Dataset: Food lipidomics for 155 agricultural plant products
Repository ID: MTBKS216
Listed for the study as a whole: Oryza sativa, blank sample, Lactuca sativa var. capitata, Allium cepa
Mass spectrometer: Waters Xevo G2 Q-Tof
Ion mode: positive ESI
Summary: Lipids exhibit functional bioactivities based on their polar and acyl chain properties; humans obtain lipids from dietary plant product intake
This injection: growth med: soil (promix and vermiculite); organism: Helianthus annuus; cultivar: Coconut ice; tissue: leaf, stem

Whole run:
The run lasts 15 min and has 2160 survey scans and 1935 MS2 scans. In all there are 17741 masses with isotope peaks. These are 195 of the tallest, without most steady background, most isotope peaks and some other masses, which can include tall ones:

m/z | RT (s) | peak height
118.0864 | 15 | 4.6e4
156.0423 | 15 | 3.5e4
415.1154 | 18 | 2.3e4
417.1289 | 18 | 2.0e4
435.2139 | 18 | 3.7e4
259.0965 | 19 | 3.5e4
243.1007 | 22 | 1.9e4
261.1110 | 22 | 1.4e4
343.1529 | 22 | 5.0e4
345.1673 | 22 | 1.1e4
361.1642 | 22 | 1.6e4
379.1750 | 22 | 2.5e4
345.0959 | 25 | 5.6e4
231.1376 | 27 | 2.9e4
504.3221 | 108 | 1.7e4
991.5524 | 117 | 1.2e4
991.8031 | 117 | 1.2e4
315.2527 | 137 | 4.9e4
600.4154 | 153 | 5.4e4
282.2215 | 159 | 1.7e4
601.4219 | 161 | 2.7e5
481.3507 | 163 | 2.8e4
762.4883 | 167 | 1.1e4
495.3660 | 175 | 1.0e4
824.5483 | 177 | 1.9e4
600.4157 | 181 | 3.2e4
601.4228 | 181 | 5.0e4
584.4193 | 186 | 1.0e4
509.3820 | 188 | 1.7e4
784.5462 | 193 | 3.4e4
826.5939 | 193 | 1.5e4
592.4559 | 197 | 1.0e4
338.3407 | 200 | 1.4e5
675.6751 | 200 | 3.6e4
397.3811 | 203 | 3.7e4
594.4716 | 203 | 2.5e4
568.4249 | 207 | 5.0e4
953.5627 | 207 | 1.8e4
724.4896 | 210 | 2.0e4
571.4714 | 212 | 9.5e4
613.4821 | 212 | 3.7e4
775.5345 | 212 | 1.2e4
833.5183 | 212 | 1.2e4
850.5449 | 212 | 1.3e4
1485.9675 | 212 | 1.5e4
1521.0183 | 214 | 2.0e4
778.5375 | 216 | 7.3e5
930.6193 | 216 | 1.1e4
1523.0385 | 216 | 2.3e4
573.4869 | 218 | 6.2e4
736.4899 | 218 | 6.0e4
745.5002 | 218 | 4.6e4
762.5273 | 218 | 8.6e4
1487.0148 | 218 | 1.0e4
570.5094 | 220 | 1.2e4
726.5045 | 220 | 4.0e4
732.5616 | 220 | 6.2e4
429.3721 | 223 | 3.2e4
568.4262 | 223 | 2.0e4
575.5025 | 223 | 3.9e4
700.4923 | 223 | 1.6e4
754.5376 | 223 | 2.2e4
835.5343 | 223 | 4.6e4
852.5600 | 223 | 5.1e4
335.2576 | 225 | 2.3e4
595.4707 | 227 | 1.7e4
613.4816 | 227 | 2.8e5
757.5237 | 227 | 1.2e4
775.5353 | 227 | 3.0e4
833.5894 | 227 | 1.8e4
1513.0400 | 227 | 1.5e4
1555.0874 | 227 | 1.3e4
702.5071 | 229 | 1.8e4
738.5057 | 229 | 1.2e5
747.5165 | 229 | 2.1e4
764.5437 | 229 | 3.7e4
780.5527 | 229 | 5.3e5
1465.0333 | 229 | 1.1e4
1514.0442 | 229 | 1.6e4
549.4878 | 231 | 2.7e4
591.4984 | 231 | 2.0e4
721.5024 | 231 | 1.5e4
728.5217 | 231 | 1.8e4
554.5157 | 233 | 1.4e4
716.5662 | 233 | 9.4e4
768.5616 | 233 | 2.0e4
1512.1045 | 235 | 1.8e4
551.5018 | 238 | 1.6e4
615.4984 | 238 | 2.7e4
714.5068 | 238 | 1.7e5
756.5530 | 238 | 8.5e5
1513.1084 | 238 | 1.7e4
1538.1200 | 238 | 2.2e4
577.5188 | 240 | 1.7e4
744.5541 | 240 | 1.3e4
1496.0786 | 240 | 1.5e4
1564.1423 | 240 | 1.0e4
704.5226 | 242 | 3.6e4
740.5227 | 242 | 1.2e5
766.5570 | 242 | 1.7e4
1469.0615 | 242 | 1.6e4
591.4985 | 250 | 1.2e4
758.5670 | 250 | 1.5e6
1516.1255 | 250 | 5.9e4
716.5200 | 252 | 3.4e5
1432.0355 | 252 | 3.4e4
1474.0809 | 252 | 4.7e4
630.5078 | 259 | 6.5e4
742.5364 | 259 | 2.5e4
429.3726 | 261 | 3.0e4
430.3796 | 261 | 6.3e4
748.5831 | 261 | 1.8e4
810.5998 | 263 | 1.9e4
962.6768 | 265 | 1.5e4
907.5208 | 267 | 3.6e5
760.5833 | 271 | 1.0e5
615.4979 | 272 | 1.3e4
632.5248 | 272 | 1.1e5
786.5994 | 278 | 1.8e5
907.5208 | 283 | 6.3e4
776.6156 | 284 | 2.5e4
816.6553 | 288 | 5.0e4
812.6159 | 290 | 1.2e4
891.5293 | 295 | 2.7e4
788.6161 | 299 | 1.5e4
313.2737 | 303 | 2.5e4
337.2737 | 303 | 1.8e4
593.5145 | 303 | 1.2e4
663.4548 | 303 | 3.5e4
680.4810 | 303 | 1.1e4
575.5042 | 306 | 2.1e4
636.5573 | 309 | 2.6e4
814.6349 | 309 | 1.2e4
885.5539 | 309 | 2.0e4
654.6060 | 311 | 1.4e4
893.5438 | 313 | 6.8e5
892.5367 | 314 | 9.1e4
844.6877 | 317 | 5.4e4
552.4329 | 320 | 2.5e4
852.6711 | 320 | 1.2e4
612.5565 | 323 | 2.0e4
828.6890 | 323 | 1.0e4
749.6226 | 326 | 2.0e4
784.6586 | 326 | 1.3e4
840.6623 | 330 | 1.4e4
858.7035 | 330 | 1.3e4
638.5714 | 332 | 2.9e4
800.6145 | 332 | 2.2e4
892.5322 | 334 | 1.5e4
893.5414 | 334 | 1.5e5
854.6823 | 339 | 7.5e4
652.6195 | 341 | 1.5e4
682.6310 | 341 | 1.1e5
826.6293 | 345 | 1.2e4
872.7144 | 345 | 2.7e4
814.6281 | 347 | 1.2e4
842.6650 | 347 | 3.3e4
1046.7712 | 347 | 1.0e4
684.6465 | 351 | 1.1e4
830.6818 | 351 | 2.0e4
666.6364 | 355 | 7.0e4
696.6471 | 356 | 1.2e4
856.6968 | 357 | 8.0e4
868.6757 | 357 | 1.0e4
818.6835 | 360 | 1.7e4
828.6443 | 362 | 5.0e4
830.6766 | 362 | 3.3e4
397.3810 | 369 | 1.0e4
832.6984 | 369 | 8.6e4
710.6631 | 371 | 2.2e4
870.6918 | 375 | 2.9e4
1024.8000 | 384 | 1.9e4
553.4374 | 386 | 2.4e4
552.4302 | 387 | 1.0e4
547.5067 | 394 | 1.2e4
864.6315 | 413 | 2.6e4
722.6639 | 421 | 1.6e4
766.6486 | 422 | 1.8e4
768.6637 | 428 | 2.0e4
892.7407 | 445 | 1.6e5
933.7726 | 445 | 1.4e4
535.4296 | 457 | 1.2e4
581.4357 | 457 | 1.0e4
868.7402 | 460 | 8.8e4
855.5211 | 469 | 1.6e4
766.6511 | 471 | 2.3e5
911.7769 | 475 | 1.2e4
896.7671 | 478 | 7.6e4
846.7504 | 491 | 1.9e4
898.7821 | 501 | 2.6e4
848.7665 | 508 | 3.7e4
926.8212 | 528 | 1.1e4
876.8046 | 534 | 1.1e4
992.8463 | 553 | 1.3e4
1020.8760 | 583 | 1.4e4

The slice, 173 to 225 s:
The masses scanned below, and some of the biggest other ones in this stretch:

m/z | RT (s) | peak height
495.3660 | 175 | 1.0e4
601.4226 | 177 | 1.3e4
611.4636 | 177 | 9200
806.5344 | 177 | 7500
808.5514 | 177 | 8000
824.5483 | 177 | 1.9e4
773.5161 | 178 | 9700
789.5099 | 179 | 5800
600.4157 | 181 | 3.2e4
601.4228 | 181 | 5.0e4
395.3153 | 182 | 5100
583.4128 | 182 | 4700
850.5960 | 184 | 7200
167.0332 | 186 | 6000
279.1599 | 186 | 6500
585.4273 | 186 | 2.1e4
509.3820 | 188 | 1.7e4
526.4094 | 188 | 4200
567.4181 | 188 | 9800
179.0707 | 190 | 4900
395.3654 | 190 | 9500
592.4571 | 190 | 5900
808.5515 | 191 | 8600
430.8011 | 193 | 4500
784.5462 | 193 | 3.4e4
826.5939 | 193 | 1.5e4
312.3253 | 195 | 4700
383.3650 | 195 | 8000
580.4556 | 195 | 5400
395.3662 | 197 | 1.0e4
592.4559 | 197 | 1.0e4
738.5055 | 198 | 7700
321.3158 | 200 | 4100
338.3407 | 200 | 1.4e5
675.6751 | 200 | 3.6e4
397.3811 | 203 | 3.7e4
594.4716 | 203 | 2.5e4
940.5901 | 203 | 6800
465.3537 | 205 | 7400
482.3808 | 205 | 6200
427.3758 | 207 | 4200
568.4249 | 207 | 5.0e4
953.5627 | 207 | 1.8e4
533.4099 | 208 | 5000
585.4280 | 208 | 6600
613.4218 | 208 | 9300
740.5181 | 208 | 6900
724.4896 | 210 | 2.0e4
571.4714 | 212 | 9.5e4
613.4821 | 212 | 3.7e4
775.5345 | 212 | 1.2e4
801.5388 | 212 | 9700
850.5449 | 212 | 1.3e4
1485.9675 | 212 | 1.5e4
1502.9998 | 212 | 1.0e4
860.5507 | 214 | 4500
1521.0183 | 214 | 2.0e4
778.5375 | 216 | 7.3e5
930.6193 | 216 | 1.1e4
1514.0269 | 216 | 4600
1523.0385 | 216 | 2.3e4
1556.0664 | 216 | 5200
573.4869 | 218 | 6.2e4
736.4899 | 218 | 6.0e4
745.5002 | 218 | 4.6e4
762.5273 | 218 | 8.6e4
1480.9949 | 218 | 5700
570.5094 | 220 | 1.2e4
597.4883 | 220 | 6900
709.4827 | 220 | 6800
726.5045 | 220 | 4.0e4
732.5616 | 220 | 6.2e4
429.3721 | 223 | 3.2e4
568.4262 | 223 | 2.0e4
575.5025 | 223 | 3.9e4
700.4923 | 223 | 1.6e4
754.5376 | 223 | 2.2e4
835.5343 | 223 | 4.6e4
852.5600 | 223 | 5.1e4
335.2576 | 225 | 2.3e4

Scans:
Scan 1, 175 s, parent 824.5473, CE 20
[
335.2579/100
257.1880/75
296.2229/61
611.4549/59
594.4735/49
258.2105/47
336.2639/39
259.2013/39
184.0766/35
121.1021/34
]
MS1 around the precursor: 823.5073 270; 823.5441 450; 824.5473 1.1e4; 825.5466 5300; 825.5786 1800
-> Low-mass fragments fit 121.1021 C9H13+.

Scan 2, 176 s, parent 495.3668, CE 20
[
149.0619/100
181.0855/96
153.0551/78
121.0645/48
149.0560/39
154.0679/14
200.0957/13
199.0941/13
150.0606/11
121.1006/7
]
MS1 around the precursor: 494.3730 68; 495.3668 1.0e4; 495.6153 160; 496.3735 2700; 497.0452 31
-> Likely formula C29H50O6 ([M+H]+, ion C29H51O6+). Class: Fatty Acyls.
Candidates for C29H50O6 [M+H]+, with the chance of each:
- CCCCCCCC(C)CCCCCCCC(O)CC(=O)OCCCc1cc(O)c(O)c(OC)c1: 0.46
- CCCCCCCCCCCCCCCCC(O)CC(=O)OCCCc1cc(O)c(O)c(OC)c1 (in silico): 0.03
- none of these: 0.51
Peaks:
- 121.0645 C8H9O+
- 121.1006 C9H13+
- 153.0551 C8H9O3+
- 181.0855 C10H13O3+

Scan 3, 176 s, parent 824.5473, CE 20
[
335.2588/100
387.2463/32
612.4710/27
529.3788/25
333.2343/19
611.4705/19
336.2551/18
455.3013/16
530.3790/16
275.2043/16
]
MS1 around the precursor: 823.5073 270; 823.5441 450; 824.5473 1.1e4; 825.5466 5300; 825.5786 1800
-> Unassigned.

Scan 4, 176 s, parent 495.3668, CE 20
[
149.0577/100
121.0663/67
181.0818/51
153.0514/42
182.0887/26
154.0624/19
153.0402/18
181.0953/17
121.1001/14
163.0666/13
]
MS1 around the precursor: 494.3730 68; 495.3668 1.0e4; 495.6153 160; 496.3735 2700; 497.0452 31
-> Tentative composition C29H51O6+. This scan alone may not settle the call. Much of the strong signal is not assigned to this ion.

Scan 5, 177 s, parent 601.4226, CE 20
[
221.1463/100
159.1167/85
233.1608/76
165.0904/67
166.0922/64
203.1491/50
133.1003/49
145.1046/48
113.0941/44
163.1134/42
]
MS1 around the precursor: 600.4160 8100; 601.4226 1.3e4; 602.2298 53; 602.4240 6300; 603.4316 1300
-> Tentative composition C40H57O4+. This scan alone may not settle the call. Much of the strong signal is not assigned to this ion.

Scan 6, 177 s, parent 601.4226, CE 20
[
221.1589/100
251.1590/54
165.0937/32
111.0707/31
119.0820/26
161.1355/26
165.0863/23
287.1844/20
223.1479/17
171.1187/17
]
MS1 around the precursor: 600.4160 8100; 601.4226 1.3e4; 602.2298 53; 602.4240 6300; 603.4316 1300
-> Ion formula C40H57O4+; adduct and structure open. This scan alone may not settle the call. Much of the strong signal is not assigned to this ion.

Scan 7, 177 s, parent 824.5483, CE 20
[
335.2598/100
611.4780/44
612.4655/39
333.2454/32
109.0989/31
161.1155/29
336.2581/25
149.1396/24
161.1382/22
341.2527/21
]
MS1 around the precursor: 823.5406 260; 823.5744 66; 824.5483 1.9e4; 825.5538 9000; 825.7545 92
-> Low-mass fragments fit 149.1396 C5H17N4O+.

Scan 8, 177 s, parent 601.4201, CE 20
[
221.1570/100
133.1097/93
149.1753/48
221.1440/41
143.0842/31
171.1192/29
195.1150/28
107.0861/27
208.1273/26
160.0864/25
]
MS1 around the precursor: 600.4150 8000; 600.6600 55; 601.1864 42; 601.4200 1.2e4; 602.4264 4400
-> Ion formula C40H57O4+; adduct and structure open. This scan alone may not settle the call. Much of the strong signal is not assigned to this ion.

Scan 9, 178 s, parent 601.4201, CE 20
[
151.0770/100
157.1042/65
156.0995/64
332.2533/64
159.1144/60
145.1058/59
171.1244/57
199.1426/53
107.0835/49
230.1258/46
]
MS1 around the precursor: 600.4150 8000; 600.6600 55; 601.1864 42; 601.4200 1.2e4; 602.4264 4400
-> Tentative composition C35H57N2O6+.
Peaks:
- 151.0770 C9H11O2+
- 159.1144 C7H15N2O2+
- 199.1426 C10H19N2O2+

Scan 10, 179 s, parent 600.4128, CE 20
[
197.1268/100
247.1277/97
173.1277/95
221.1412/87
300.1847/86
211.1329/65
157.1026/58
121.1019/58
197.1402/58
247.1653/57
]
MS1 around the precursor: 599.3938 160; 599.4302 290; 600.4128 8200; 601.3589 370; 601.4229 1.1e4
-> Low-mass fragments fit 121.1019 C9H13+.

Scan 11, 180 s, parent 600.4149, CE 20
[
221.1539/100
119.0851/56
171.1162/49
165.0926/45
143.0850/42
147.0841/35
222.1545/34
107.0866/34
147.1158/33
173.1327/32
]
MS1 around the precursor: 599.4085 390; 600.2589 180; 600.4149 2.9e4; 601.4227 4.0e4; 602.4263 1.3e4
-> Low-mass fragments fit 107.0866 C8H11+.

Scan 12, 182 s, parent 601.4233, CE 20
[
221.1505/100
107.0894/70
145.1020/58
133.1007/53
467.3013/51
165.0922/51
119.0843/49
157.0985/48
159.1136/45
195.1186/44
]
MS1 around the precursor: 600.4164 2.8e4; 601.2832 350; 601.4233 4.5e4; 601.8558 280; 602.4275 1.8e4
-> Tentative composition C40H57O4+. Much of the strong signal is not assigned to this ion.

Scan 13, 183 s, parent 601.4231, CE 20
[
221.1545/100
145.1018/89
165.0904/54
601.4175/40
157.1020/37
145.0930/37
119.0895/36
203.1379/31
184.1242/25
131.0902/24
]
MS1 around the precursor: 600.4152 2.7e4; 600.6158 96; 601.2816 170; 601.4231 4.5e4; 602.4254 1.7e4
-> Tentative composition C40H57O4+. Much of the strong signal is not assigned to this ion.

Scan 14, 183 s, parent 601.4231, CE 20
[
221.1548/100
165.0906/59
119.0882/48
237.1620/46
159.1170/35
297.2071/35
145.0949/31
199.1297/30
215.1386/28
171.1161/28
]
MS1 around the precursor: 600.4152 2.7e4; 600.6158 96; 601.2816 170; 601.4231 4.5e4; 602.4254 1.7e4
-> Ion formula C40H57O4+; adduct and structure open. Class: Prenol lipids. This scan alone may not settle the call.
Peaks:
- 159.1170 C12H15+
- 165.0906 C10H13O2+
- 171.1161 C13H15+
- 221.1548 C14H21O2+
- 237.1620 C18H21+
- 297.2071 C17H29O4+

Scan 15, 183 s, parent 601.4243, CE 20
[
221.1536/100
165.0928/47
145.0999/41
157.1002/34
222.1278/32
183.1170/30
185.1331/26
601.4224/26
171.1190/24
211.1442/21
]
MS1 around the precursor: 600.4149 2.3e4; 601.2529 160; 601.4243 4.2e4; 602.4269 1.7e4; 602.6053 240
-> Tentative composition C40H57O4+. Class: Prenol lipids.
Peaks:
- 145.0999 C11H13+
- 157.1002 C12H13+
- 165.0928 C10H13O2+
- 183.1170 C14H15+
- 185.1331 C14H17+
- 221.1536 C14H21O2+
- 601.4224 precursor

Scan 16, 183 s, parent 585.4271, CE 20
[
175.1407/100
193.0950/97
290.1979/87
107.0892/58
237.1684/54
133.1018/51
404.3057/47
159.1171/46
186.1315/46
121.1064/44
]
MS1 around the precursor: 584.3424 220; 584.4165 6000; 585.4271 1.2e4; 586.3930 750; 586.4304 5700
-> Ion formula C40H57O3+; adduct and structure open. This scan alone may not settle the call. Much of the strong signal is not assigned to this ion.

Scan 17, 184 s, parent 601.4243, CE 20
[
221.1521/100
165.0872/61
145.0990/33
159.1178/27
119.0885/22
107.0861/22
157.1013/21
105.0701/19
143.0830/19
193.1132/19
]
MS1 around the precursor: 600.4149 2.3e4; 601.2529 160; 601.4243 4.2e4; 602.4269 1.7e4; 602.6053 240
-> Tentative composition C40H57O4+. Class: Prenol lipids.
Candidates for C40H56O4 [M+H]+, with the chance of each:
- violaxanthin, CC(C=CC=C(C)C=CC12OC1(C)CC(O)CC2(C)C)=CC=CC=C(C)C=CC=C(C)C=CC12OC1(C)CC(O)CC2(C)C: 0.10
- capsorubin, CC(C=CC=C(C)C=CC(=O)C1(C)CC(O)CC1(C)C)=CC=CC=C(C)C=CC=C(C)C=CC(=O)C1(C)CC(O)CC1(C)C: 0.08
- Nostoxanthin, CC(C=CC=C(C)C=CC1=C(C)CC(O)C(O)C1(C)C)=CC=CC=C(C)C=CC=C(C)C=CC1=C(C)CC(O)C(O)C1(C)C: 0.08
- none of these: 0.74
Peaks:
- 105.0701 C8H9+
- 107.0861 C8H11+
- 157.1013 C12H13+
- 159.1178 C12H15+
- 221.1521 C14H21O2+

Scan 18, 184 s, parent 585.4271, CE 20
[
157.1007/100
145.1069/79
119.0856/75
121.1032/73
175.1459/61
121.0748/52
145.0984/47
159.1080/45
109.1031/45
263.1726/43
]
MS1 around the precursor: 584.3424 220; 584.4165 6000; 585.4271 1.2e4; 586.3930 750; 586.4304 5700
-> Ion formula C40H57O3+; adduct and structure open. This scan alone may not settle the call. Much of the strong signal is not assigned to this ion.

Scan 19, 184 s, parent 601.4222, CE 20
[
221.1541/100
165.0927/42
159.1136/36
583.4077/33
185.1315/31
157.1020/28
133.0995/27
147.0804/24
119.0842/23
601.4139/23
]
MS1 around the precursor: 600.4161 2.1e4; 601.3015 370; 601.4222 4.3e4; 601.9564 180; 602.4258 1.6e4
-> Ion formula C40H57O4+; adduct and structure open. Class: Prenol lipids. This scan alone may not settle the call.
Peaks:
- 119.0842 C9H11+
- 133.0995 C10H13+
- 147.0804 C10H11O+
- 157.1020 C12H13+
- 165.0927 C10H13O2+
- 185.1315 C14H17+
- 221.1541 C14H21O2+
- 583.4077 C40H55O3+ loss of H2O

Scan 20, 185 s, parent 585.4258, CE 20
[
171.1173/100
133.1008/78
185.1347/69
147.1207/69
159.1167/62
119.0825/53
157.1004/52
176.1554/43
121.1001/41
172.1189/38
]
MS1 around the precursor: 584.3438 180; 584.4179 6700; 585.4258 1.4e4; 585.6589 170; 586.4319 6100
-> Tentative composition C40H57O3+. Much of the strong signal is not assigned to this ion.

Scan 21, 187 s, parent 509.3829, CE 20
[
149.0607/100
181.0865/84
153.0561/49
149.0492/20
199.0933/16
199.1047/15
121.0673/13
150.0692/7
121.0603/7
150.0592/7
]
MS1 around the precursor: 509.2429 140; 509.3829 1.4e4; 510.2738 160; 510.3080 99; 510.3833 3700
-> Tentative composition C30H53O6+. The call may need more than this one scan.
Peaks:
- 149.0607 C9H9O2+
- 153.0561 C8H9O3+
- 181.0865 C10H13O3+

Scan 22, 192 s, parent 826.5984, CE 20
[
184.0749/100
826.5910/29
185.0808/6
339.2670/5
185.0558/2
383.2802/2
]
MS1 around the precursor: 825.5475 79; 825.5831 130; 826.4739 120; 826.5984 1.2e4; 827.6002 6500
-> Likely formula C46H84NO9P ([M+H]+, ion C46H85NO9P+). Class: Glycerophospholipids.

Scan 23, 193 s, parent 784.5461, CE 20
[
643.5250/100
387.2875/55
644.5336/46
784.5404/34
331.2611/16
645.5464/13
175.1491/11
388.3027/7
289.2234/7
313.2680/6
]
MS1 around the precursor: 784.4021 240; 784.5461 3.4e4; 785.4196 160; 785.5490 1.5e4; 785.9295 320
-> Likely formula C43H78NO9P ([M+H]+, ion C43H79NO9P+).
Peaks:
- 175.1491 C13H19+
- 331.2611 C22H35O2+
- 387.2875 C25H39O3+
- 644.5336 C37H75NO5P+
- 645.5464 C41H73O5+
- 784.5404 precursor

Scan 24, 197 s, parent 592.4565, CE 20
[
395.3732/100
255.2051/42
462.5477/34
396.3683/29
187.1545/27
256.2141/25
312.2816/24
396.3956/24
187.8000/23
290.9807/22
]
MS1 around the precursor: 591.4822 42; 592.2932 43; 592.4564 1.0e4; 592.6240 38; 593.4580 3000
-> Ion formula C35H62NO6+; adduct and structure open. This scan alone may not settle the call.

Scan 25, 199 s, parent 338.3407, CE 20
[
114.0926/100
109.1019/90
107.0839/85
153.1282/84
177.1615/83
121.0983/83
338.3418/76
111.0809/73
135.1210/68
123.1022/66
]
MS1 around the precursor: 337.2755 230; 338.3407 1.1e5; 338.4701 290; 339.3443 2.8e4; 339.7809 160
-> Tentative composition C22H44NO+. Much of the strong signal is not assigned to this ion.

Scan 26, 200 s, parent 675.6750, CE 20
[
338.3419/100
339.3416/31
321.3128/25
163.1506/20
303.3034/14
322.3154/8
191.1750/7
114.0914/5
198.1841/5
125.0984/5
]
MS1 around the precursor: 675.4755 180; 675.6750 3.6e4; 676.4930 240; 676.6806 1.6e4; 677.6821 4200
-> Elutes with scan 25, and together they fit one molecule, C22H43NO, as [M+H]+ there and [2M+H]+ here. A weak lead: FA 22:1 amide, C22H43NO, [2M+H]+. This ion alone may not settle the call.
Peaks:
- 114.0914 C6H12NO+
- 191.1750 C9H23N2O2+
- 198.1841 C12H24NO+
- 321.3128 C22H41O+
- 338.3419 C22H44NO+

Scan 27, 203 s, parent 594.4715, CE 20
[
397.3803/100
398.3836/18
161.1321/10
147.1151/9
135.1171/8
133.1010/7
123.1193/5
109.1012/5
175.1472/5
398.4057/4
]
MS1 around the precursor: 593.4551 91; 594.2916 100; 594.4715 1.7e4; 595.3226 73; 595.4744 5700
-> [M+NH4]+ of C35H60O6. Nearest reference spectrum Daucosterol, C1CC2C(CC=C3CC(OC4OC(CO)C(O)C(O)C4O)CCC32C)C2CCC(C(C)CCC(CC)C(C)C)C12C; the fit is partial, so an isomer is as likely.
Peaks:
- 109.1012 C8H13+
- 133.1010 C10H13+
- 135.1171 C10H15+
- 161.1321 C12H17+
- 175.1472 C13H19+
- 397.3803 C29H49+

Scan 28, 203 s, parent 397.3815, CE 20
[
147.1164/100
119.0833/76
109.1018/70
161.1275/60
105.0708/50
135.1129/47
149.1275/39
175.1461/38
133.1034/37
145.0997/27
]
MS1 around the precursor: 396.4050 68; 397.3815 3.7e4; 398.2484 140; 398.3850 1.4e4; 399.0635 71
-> Appears at about the same time as scan 27, whose fragments include this mass, so it may be a piece broken off in the ion source. From this scan alone: Ion formula C29H49+; adduct and structure open. May be an in-source fragment. Much of the strong signal is not assigned to this ion.

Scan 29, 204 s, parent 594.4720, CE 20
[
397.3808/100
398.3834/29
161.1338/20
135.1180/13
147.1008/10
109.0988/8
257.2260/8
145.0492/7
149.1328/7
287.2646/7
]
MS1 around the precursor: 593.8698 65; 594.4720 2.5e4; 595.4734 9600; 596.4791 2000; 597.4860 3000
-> [M+NH4]+ of C35H60O6; probably Daucosterol, CCC(CCC(C)C1CCC2C3CC=C4CC(OC5OC(CO)C(O)C(O)C5O)CCC4(C)C3CCC12C)C(C)C or a near isomer. Class: Steroids and steroid derivatives.
Candidates for C35H60O6 [M+NH4]+, with the chance of each:
- Daucosterol, CCC(CCC(C)C1CCC2C3CC=C4CC(OC5OC(CO)C(O)C(O)C5O)CCC4(C)C3CCC12C)C(C)C: 0.42
- CCC(CCC(C)C1CCC2CC3CC=C4C(OC5OC(CO)C(O)C(O)C5O)CCCC4(C)C3CC21C)C(C)C: 0.07
- CCC(CCC(C)C1CCC2(C)C3CC=C4CC(OC5OC(CO)C(O)C(O)C5O)CCC4C3CCC12C)C(C)C: 0.06
- none of these: 0.45
Peaks:
- 135.1180 C10H15+
- 145.0492 C6H9O4+
- 147.1008 C7H15O3+
- 149.1328 C11H17+
- 161.1338 C12H17+
- 257.2260 C19H29+
- 397.3808 C29H49+

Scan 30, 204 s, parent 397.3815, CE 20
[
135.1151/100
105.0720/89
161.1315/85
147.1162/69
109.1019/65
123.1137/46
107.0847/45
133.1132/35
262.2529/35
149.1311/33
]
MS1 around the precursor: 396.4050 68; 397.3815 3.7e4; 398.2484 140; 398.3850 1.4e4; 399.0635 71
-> Elutes with scan 29, whose fragments include this mass, so it may be a piece formed before the scan. Going by this scan only: Ion formula C29H49+; adduct and structure open. May be an in-source fragment.
Peaks:
- 107.0847 C8H11+
- 109.1019 C8H13+
- 135.1151 C10H15+
- 147.1162 C11H15+
- 149.1311 C11H17+
- 161.1315 C12H17+

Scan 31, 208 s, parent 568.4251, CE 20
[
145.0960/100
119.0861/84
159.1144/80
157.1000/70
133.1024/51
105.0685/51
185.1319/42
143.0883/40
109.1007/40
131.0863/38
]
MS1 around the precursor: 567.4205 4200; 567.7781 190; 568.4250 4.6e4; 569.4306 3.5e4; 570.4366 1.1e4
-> Tentative composition C40H55O2+. What was isolated is the M+1 isotope of that ion.

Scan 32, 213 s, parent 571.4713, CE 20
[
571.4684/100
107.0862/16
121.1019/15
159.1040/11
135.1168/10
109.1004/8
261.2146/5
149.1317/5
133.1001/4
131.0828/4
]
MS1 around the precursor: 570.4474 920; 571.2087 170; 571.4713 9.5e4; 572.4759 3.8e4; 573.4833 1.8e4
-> Tentative composition C37H63O4+. This scan alone may not settle the call.
Peaks:
- 107.0862 C8H11+
- 109.1004 C8H13+
- 121.1019 C9H13+
- 133.1001 C10H13+
- 135.1168 C10H15+
- 149.1317 C11H17+
- 571.4684 precursor

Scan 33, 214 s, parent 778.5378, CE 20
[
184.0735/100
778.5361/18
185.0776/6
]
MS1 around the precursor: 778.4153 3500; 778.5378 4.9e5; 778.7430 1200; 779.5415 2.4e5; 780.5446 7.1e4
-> Likely formula C44H76NO8P ([M+H]+, ion C44H77NO8P+).
Peaks:
- 184.0735 C5H15NO4P+
- 778.5361 precursor

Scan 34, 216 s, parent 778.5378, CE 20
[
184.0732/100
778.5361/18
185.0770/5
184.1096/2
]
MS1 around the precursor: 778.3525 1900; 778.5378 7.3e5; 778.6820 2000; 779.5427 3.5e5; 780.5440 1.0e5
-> Likely formula C44H76NO8P ([M+H]+, ion C44H77NO8P+).
Peaks:
- 184.0732 C5H15NO4P+
- 778.5361 precursor

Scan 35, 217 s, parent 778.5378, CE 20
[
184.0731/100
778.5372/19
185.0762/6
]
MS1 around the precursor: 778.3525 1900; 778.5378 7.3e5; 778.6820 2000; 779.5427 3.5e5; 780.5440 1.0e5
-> Likely formula C44H76NO8P ([M+H]+, ion C44H77NO8P+). Class: Glycerophospholipids.
Peaks:
- 184.0731 C5H15NO4P+
- 778.5372 precursor

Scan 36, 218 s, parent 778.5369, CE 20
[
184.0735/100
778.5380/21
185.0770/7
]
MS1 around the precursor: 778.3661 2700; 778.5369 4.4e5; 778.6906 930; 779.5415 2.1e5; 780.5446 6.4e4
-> Likely formula C44H76NO8P ([M+H]+, ion C44H77NO8P+). Class: Glycerophospholipids.
Peaks:
- 184.0735 C5H15NO4P+
- 778.5380 precursor

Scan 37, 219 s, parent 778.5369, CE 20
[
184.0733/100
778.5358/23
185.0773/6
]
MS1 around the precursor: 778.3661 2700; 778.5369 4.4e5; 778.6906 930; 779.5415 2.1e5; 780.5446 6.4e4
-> Likely formula C44H76NO8P ([M+H]+, ion C44H77NO8P+). Class: Glycerophospholipids.
Peaks:
- 184.0733 C5H15NO4P+
- 778.5358 precursor

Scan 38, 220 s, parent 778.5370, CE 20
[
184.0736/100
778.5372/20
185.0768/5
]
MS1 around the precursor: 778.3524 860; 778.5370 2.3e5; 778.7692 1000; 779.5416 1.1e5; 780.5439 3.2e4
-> Likely formula C44H76NO8P ([M+H]+, ion C44H77NO8P+). Class: Glycerophospholipids.

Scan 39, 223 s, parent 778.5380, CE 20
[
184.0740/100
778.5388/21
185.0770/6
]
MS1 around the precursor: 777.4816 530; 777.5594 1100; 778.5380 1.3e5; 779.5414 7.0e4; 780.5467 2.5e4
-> Likely formula C44H76NO8P ([M+H]+, ion C44H77NO8P+).

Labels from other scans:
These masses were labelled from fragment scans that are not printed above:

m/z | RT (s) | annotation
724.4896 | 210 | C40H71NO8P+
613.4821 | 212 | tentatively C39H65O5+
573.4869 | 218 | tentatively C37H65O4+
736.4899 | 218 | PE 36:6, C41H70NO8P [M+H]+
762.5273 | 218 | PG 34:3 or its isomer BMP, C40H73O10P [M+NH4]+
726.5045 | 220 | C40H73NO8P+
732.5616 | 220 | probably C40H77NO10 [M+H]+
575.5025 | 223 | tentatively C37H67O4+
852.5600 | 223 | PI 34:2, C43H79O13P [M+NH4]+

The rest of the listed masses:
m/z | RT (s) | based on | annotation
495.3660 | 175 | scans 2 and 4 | probably C29H50O6 [M+H]+
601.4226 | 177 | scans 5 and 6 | tentatively C40H57O4+ (the spectrum may be mixed)
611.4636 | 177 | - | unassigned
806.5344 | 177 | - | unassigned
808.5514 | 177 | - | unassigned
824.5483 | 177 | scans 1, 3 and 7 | unassigned
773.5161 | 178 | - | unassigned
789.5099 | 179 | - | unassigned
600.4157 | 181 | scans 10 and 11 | unassigned
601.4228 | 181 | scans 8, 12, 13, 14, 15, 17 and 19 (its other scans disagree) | probably C40H57O4+ (the spectrum may be mixed)
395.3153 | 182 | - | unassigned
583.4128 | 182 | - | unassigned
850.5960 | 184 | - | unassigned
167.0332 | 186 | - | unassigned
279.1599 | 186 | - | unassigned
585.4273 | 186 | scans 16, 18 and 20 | probably C40H57O3+ (the spectrum may be mixed)
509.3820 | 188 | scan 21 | tentatively C30H53O6+
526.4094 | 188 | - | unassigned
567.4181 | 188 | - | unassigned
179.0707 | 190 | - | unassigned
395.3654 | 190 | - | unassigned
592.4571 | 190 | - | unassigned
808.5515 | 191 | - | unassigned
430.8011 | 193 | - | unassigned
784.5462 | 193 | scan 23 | probably C43H78NO9P [M+H]+
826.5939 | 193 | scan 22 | probably C46H84NO9P [M+H]+
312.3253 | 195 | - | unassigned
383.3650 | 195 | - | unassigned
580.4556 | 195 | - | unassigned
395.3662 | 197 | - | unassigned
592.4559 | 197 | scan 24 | probably C35H62NO6+
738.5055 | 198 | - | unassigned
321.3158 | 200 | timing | probably [M+H-NH3]+ of the molecule that gives 675.6751 (tentatively FA 22:1 amide), usually a lab contaminant
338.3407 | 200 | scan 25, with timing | probably [M+H]+ of the molecule that gives 675.6751 (tentatively FA 22:1 amide), usually a lab contaminant
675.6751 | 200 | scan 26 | tentatively FA 22:1 amide, C22H43NO [2M+H]+, usually a lab contaminant
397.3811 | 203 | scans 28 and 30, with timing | C29H49+, probably an in-source fragment of the molecule that gives 594.4716 (likely Daucosterol or an isomer)
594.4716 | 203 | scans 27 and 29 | likely Daucosterol or an isomer, C35H60O6 [M+NH4]+
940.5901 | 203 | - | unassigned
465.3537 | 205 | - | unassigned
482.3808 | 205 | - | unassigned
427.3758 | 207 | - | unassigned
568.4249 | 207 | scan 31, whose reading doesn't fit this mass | unassigned
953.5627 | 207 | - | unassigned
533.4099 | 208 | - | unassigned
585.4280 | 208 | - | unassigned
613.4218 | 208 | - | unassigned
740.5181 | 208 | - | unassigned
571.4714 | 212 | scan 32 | tentatively C37H63O4+
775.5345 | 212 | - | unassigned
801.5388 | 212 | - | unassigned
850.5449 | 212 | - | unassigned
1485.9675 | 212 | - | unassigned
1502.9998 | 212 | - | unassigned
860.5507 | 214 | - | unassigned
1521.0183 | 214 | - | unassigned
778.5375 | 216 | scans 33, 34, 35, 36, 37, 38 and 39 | probably C44H76NO8P [M+H]+
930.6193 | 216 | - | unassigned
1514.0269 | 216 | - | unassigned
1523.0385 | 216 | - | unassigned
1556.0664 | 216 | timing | probably [2M+H]+ of the molecule that gives 778.5375 (C44H76NO8P)
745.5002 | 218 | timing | probably [M+H]+ of the molecule that gives 762.5273 (PG 34:3 or its isomer BMP)
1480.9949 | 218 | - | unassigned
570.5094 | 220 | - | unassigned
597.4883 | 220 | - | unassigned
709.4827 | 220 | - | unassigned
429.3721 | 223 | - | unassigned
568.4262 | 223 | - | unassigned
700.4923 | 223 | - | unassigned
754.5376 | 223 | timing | probably [M+Na]+ of the molecule that gives 732.5616 (C40H77NO10)
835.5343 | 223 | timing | probably [M+H]+ of the molecule that gives 852.5600 (PI 34:2)
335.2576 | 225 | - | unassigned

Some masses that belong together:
- At 200 s, 3 masses probably come from one molecule, tentatively FA 22:1 amide (C22H43NO), usually a lab contaminant: 675.6751 [2M+H]+, 338.3407 [M+H]+ and 321.3158 [M+H-NH3]+.
- At 203 s, 2 masses probably come from one molecule, likely Daucosterol or an isomer (C35H60O6): 594.4716 [M+NH4]+ and 397.3811 fragment.
- At 216 s, 2 masses probably come from one molecule, C44H76NO8P: 778.5375 [M+H]+ and 1556.0664 [2M+H]+.
- At 218 s, 2 masses probably come from one molecule, PG 34:3 or its isomer BMP (C40H73O10P): 762.5273 [M+NH4]+ and 745.5002 [M+H]+.
- At 220 s, 2 masses probably come from one molecule, C40H77NO10: 732.5616 [M+H]+ and 754.5376 [M+Na]+.
- At 223 s, 2 masses probably come from one molecule, PI 34:2 (C43H79O13P): 852.5600 [M+NH4]+ and 835.5343 [M+H]+.